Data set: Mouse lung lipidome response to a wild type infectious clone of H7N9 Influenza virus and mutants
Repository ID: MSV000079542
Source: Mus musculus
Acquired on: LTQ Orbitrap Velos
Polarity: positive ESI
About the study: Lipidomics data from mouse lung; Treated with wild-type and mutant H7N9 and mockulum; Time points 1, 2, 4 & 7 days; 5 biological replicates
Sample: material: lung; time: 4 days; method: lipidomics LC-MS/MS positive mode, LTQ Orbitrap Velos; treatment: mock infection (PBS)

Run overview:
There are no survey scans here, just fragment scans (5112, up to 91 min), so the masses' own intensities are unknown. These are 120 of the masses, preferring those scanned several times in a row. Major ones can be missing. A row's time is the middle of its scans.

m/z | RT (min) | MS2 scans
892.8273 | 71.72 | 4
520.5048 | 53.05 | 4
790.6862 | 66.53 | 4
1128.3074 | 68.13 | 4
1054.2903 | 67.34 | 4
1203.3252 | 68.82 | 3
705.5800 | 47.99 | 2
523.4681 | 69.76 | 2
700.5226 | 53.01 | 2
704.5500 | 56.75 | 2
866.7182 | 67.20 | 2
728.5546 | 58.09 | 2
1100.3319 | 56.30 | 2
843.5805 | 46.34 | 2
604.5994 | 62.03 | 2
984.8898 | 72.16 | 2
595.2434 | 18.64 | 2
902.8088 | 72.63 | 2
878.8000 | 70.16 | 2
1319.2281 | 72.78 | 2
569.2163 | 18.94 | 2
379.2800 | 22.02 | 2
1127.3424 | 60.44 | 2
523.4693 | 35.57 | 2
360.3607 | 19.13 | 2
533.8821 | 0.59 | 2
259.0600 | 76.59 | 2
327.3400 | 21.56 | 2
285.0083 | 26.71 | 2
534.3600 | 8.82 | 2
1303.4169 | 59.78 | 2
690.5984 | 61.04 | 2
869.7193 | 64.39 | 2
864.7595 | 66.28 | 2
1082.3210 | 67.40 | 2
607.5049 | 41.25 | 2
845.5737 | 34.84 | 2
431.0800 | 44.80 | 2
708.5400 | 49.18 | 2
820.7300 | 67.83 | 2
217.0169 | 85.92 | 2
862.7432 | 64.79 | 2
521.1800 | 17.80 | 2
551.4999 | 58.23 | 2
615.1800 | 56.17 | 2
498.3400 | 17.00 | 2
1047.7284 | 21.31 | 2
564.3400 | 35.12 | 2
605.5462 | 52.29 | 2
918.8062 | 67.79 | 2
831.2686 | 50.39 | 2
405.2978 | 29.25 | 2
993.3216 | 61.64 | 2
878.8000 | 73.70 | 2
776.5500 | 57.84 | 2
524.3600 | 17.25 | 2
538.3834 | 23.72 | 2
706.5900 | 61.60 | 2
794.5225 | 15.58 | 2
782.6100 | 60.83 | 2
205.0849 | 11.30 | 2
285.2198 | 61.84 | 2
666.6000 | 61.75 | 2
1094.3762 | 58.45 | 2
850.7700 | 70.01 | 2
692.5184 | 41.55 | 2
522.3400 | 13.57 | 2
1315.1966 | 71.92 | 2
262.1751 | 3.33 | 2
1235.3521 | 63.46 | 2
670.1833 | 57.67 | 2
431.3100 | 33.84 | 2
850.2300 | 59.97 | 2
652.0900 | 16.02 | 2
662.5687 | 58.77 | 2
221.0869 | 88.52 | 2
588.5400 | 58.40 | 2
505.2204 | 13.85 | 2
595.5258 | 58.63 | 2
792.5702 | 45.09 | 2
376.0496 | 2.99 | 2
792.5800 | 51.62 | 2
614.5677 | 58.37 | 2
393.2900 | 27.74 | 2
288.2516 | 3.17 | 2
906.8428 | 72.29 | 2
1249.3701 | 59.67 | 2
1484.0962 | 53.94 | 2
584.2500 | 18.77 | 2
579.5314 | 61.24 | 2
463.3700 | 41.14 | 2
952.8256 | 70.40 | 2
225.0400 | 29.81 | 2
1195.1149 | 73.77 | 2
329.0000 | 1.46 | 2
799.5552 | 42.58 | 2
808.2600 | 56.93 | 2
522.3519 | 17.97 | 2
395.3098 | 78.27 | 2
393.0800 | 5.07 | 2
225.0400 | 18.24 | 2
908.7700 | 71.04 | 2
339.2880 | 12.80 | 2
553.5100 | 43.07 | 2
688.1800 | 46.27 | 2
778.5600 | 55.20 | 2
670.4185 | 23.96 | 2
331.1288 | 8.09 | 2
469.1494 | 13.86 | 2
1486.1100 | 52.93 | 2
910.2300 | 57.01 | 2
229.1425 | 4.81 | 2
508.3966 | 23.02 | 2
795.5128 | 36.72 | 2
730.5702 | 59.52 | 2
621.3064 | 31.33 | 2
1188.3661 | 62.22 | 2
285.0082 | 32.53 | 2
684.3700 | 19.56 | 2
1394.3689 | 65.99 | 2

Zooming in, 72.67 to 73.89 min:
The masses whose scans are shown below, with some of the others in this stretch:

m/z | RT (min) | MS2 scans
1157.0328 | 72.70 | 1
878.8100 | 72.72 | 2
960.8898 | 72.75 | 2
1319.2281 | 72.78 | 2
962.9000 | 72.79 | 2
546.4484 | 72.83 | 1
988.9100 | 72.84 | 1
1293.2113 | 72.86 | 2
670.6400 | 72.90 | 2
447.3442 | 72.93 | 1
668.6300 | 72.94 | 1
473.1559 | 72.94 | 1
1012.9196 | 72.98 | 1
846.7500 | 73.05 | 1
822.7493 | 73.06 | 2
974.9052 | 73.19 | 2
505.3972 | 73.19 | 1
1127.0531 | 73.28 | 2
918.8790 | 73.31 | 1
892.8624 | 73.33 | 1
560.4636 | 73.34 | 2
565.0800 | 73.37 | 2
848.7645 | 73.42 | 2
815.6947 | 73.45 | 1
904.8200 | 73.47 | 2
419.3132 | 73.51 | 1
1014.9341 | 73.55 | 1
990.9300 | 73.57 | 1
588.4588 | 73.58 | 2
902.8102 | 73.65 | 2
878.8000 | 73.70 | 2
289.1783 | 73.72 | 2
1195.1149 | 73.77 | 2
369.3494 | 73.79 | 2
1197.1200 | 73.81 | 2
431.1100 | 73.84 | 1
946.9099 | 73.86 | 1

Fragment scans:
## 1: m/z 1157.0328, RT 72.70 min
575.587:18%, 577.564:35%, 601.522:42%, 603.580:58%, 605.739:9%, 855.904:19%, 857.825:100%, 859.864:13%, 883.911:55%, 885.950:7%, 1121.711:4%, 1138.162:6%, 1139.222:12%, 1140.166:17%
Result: Tentative composition C73H136NO8+. The selected precursor is its M+2 isotope peak.

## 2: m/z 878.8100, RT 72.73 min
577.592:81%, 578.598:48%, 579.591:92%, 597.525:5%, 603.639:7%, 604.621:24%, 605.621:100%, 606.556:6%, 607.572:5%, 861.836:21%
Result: Ion formula C55H108NO6+; adduct and structure open. This scan alone may not settle the call. (p = 0.97).
Assigned peaks:
  577.592 C39H77O2+
  603.639 C42H83O+
  605.621 C41H81O2+

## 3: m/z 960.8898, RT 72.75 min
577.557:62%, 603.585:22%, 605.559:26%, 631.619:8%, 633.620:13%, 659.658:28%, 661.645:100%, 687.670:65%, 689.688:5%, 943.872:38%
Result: Tentative composition C61H118NO6+.

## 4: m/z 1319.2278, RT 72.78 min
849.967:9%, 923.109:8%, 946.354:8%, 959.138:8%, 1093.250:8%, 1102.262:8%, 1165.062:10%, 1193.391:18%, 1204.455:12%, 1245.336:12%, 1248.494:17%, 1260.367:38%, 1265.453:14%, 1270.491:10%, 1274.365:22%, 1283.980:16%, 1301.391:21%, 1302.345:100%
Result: Tentative composition C90H160NO4+. This ion alone may not settle the call. Some main peaks are unassigned, so the spectrum may be mixed.

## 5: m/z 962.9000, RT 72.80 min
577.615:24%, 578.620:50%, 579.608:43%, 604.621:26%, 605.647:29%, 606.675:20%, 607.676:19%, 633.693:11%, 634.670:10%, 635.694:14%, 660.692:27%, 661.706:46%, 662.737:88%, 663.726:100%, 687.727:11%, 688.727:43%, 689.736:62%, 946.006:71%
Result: Tentative composition C61H118NO6+. The selected precursor is its M+2 isotope peak.

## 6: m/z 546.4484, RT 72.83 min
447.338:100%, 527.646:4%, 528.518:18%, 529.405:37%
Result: Tentative composition C34H60NO4+. This scan alone may not settle the call.

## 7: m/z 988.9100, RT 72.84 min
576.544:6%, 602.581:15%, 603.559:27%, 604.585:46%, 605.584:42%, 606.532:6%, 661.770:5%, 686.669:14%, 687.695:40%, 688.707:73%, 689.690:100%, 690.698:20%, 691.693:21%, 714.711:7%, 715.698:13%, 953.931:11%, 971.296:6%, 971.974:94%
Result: Tentative composition C63H120NO6+. The selected precursor is its M+2 isotope peak.

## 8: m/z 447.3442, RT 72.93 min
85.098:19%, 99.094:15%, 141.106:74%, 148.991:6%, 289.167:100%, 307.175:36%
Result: Tentative composition C28H47O4+. This scan alone may not settle the call. Some main peaks are unassigned, so the spectrum may be mixed.

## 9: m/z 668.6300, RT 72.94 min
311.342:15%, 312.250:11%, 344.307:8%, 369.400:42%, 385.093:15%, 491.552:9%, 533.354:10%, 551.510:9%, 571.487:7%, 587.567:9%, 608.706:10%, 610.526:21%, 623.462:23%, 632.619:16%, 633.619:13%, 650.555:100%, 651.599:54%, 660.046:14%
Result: Tentative composition C45H82NO2+.

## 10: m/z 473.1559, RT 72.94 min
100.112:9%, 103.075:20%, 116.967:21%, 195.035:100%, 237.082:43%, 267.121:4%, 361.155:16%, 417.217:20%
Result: Low-mass fragments fit 103.075 C5H11O2+, 100.112 C6H14N+. Formula: undetermined. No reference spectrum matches.

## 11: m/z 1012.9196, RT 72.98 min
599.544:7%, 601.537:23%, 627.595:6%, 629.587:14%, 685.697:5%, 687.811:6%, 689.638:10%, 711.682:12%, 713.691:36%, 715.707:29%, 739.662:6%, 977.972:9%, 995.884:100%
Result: Ion formula C65H122NO6+; adduct and structure open.

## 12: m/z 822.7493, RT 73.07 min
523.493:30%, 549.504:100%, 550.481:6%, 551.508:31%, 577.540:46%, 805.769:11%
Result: Tentative composition C51H100NO6+.

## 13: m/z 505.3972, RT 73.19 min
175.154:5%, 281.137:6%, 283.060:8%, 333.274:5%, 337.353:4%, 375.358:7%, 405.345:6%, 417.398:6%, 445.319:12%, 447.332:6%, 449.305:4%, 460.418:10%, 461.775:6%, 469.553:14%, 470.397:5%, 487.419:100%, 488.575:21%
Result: Tentative composition C30H53N2O4+. This scan alone may not settle the call. Some main peaks are unassigned, so the spectrum may be mixed.

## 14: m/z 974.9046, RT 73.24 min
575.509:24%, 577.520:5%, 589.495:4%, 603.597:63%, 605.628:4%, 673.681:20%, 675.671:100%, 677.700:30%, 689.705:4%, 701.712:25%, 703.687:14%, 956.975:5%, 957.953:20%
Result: Tentative composition C62H120NO6+.

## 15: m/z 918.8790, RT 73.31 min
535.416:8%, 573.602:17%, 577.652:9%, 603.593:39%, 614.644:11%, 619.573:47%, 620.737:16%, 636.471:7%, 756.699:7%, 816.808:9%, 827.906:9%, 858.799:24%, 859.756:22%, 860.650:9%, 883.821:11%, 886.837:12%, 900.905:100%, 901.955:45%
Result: Tentative composition C59H116NO5+. This scan alone may not settle the call.

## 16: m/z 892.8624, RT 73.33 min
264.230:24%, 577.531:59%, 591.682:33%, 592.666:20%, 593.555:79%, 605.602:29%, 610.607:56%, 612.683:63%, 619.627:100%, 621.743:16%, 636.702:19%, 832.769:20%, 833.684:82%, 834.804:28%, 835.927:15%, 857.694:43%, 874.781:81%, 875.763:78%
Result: Tentative composition C57H114NO5+.

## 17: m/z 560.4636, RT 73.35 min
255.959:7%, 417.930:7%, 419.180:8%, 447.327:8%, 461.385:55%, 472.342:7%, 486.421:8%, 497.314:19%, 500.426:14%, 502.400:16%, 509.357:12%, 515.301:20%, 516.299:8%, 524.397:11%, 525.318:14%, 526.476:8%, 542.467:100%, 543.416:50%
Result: Ion formula C35H62NO4+; adduct and structure open. This scan alone may not settle the call.

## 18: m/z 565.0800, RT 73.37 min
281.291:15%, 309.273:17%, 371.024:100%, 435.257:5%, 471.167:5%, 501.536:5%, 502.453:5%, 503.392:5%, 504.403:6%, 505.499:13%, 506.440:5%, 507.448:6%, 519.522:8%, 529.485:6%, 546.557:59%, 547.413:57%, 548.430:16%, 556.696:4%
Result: Tentatively dTDP-D-glucose, Cc1cn(C2CC(O)C(COP(=O)(O)OP(=O)(O)OC3OC(CO)C(O)C(O)C3O)O2)c(=O)[nH]c1=O or a related isomer (C16H26N2O16P2, [M+H]+).

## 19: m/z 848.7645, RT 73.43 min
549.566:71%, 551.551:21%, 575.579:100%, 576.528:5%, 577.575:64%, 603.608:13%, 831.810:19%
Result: Ion formula C53H102NO6+; adduct and structure open. This scan alone may not settle the call.

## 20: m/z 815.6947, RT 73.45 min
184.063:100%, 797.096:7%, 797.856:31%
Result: Tentative composition C47H96N2O6P+.

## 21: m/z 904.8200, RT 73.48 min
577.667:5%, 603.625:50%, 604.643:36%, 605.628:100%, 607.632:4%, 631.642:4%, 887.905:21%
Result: Ion formula C57H108NO6+; adduct and structure open. The selected precursor is its M+2 isotope peak.

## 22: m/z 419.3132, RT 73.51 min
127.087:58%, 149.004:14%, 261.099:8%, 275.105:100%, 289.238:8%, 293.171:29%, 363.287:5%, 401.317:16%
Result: Ion formula C26H43O4+; adduct and structure open. This scan alone may not settle the call. Some main peaks are unassigned, so the spectrum may be mixed.

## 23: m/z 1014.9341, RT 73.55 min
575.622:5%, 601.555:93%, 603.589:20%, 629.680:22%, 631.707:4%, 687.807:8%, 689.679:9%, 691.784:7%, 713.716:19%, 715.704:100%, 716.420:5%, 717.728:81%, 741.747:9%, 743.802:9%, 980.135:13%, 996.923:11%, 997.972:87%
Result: Tentative composition C65H124NO6+.

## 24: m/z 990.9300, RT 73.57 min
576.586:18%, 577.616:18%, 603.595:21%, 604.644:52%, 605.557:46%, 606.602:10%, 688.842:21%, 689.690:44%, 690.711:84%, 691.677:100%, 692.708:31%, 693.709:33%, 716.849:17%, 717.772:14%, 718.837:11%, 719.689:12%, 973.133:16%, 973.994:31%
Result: Tentative composition C63H122NO6+. The selected precursor is its M+2 isotope peak.

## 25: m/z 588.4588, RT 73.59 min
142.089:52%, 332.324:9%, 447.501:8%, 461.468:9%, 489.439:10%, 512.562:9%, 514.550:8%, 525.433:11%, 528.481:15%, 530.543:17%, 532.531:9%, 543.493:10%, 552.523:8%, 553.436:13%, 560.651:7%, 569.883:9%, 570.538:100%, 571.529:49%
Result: Tentative composition C36H62NO5+. This scan alone may not settle the call.

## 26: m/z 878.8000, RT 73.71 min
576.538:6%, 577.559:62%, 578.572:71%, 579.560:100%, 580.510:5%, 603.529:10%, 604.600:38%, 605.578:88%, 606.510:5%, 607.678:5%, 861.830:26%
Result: Tentative composition C55H106NO6+. The selected precursor is its M+2 isotope peak.

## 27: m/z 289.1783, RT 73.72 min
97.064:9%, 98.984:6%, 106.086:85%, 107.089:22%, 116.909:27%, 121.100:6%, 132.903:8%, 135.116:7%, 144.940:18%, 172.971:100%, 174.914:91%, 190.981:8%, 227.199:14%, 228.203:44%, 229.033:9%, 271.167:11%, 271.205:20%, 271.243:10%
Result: Tentative composition C18H25O3+. This spectrum alone may not be enough to confirm it. Some main peaks are unassigned, so the spectrum may be mixed.

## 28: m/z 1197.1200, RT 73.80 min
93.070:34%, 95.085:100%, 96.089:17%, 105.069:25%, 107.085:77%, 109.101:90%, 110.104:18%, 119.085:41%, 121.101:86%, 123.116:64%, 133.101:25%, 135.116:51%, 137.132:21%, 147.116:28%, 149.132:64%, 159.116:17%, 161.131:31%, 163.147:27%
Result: Low-mass fragments fit 163.147 C12H19+, 161.131 C12H17+, 159.116 C12H15+, 149.132 C11H17+, 147.116 C11H15+, 137.132 C10H17+, 135.116 C10H15+, 133.101 C10H13+, 123.116 C9H15+, 121.101 C9H13+, 119.085 C9H11+, 109.101 C8H13+, 107.085 C8H11+, 105.069 C8H9+, 95.085 C7H11+, 93.070 C7H9+. Formula: undetermined. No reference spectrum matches.

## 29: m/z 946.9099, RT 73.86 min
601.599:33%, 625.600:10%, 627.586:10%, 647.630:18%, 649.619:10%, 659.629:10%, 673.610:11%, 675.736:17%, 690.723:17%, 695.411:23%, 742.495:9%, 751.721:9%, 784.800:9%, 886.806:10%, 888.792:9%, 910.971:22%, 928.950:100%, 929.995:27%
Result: Tentative composition C61H120NO5+.

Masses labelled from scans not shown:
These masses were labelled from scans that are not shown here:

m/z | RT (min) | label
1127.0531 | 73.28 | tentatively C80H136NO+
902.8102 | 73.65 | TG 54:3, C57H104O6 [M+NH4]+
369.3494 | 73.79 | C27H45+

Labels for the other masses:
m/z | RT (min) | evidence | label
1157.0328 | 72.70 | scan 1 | perhaps an isotope peak of C73H136NO8+
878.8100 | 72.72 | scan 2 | probably C55H108NO6+
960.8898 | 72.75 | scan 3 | tentatively C61H118NO6+
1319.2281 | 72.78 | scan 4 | tentatively C90H160NO4+ (the spectrum may be mixed)
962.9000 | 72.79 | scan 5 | perhaps an isotope peak of C61H118NO6+
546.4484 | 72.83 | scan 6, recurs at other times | tentatively C34H60NO4+ (perhaps background, or a peak's tail)
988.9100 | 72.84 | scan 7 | perhaps an isotope peak of C63H120NO6+
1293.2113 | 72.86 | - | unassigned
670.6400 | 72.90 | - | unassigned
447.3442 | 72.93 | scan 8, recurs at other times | tentatively C28H47O4+ (the spectrum may be mixed) (perhaps background, or a peak's tail)
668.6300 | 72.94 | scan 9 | tentatively C45H82NO2+
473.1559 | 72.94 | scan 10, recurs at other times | unassigned (perhaps background, or a peak's tail)
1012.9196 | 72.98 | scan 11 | probably C65H122NO6+
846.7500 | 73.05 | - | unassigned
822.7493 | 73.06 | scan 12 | tentatively C51H100NO6+
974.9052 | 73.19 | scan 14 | tentatively C62H120NO6+
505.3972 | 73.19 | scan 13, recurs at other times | tentatively C30H53N2O4+ (the spectrum may be mixed) (perhaps background, or a peak's tail)
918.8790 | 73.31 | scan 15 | tentatively C59H116NO5+
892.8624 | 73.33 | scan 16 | tentatively C57H114NO5+
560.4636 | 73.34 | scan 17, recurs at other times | probably C35H62NO4+ (perhaps background, or a peak's tail)
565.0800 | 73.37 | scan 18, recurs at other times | tentatively dTDP-D-glucose or an isomer, C16H26N2O16P2 [M+H]+ (perhaps background, or a peak's tail)
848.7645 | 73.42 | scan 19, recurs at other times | probably C53H102NO6+ (perhaps background, or a peak's tail)
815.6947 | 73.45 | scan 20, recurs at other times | tentatively C47H96N2O6P+ (perhaps background, or a peak's tail)
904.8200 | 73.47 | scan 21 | perhaps an isotope peak of C57H108NO6+
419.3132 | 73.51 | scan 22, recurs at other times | probably C26H43O4+ (the spectrum may be mixed) (perhaps background, or a peak's tail)
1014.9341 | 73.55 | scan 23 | tentatively C65H124NO6+
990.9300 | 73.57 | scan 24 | perhaps an isotope peak of C63H122NO6+
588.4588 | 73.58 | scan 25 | tentatively C36H62NO5+
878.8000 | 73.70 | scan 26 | perhaps an isotope peak of C55H106NO6+
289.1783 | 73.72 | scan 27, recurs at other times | tentatively C18H25O3+ (the spectrum may be mixed) (perhaps background, or a peak's tail)
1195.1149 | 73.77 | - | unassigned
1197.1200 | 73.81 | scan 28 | unassigned
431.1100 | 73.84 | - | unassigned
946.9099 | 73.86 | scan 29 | tentatively C61H120NO5+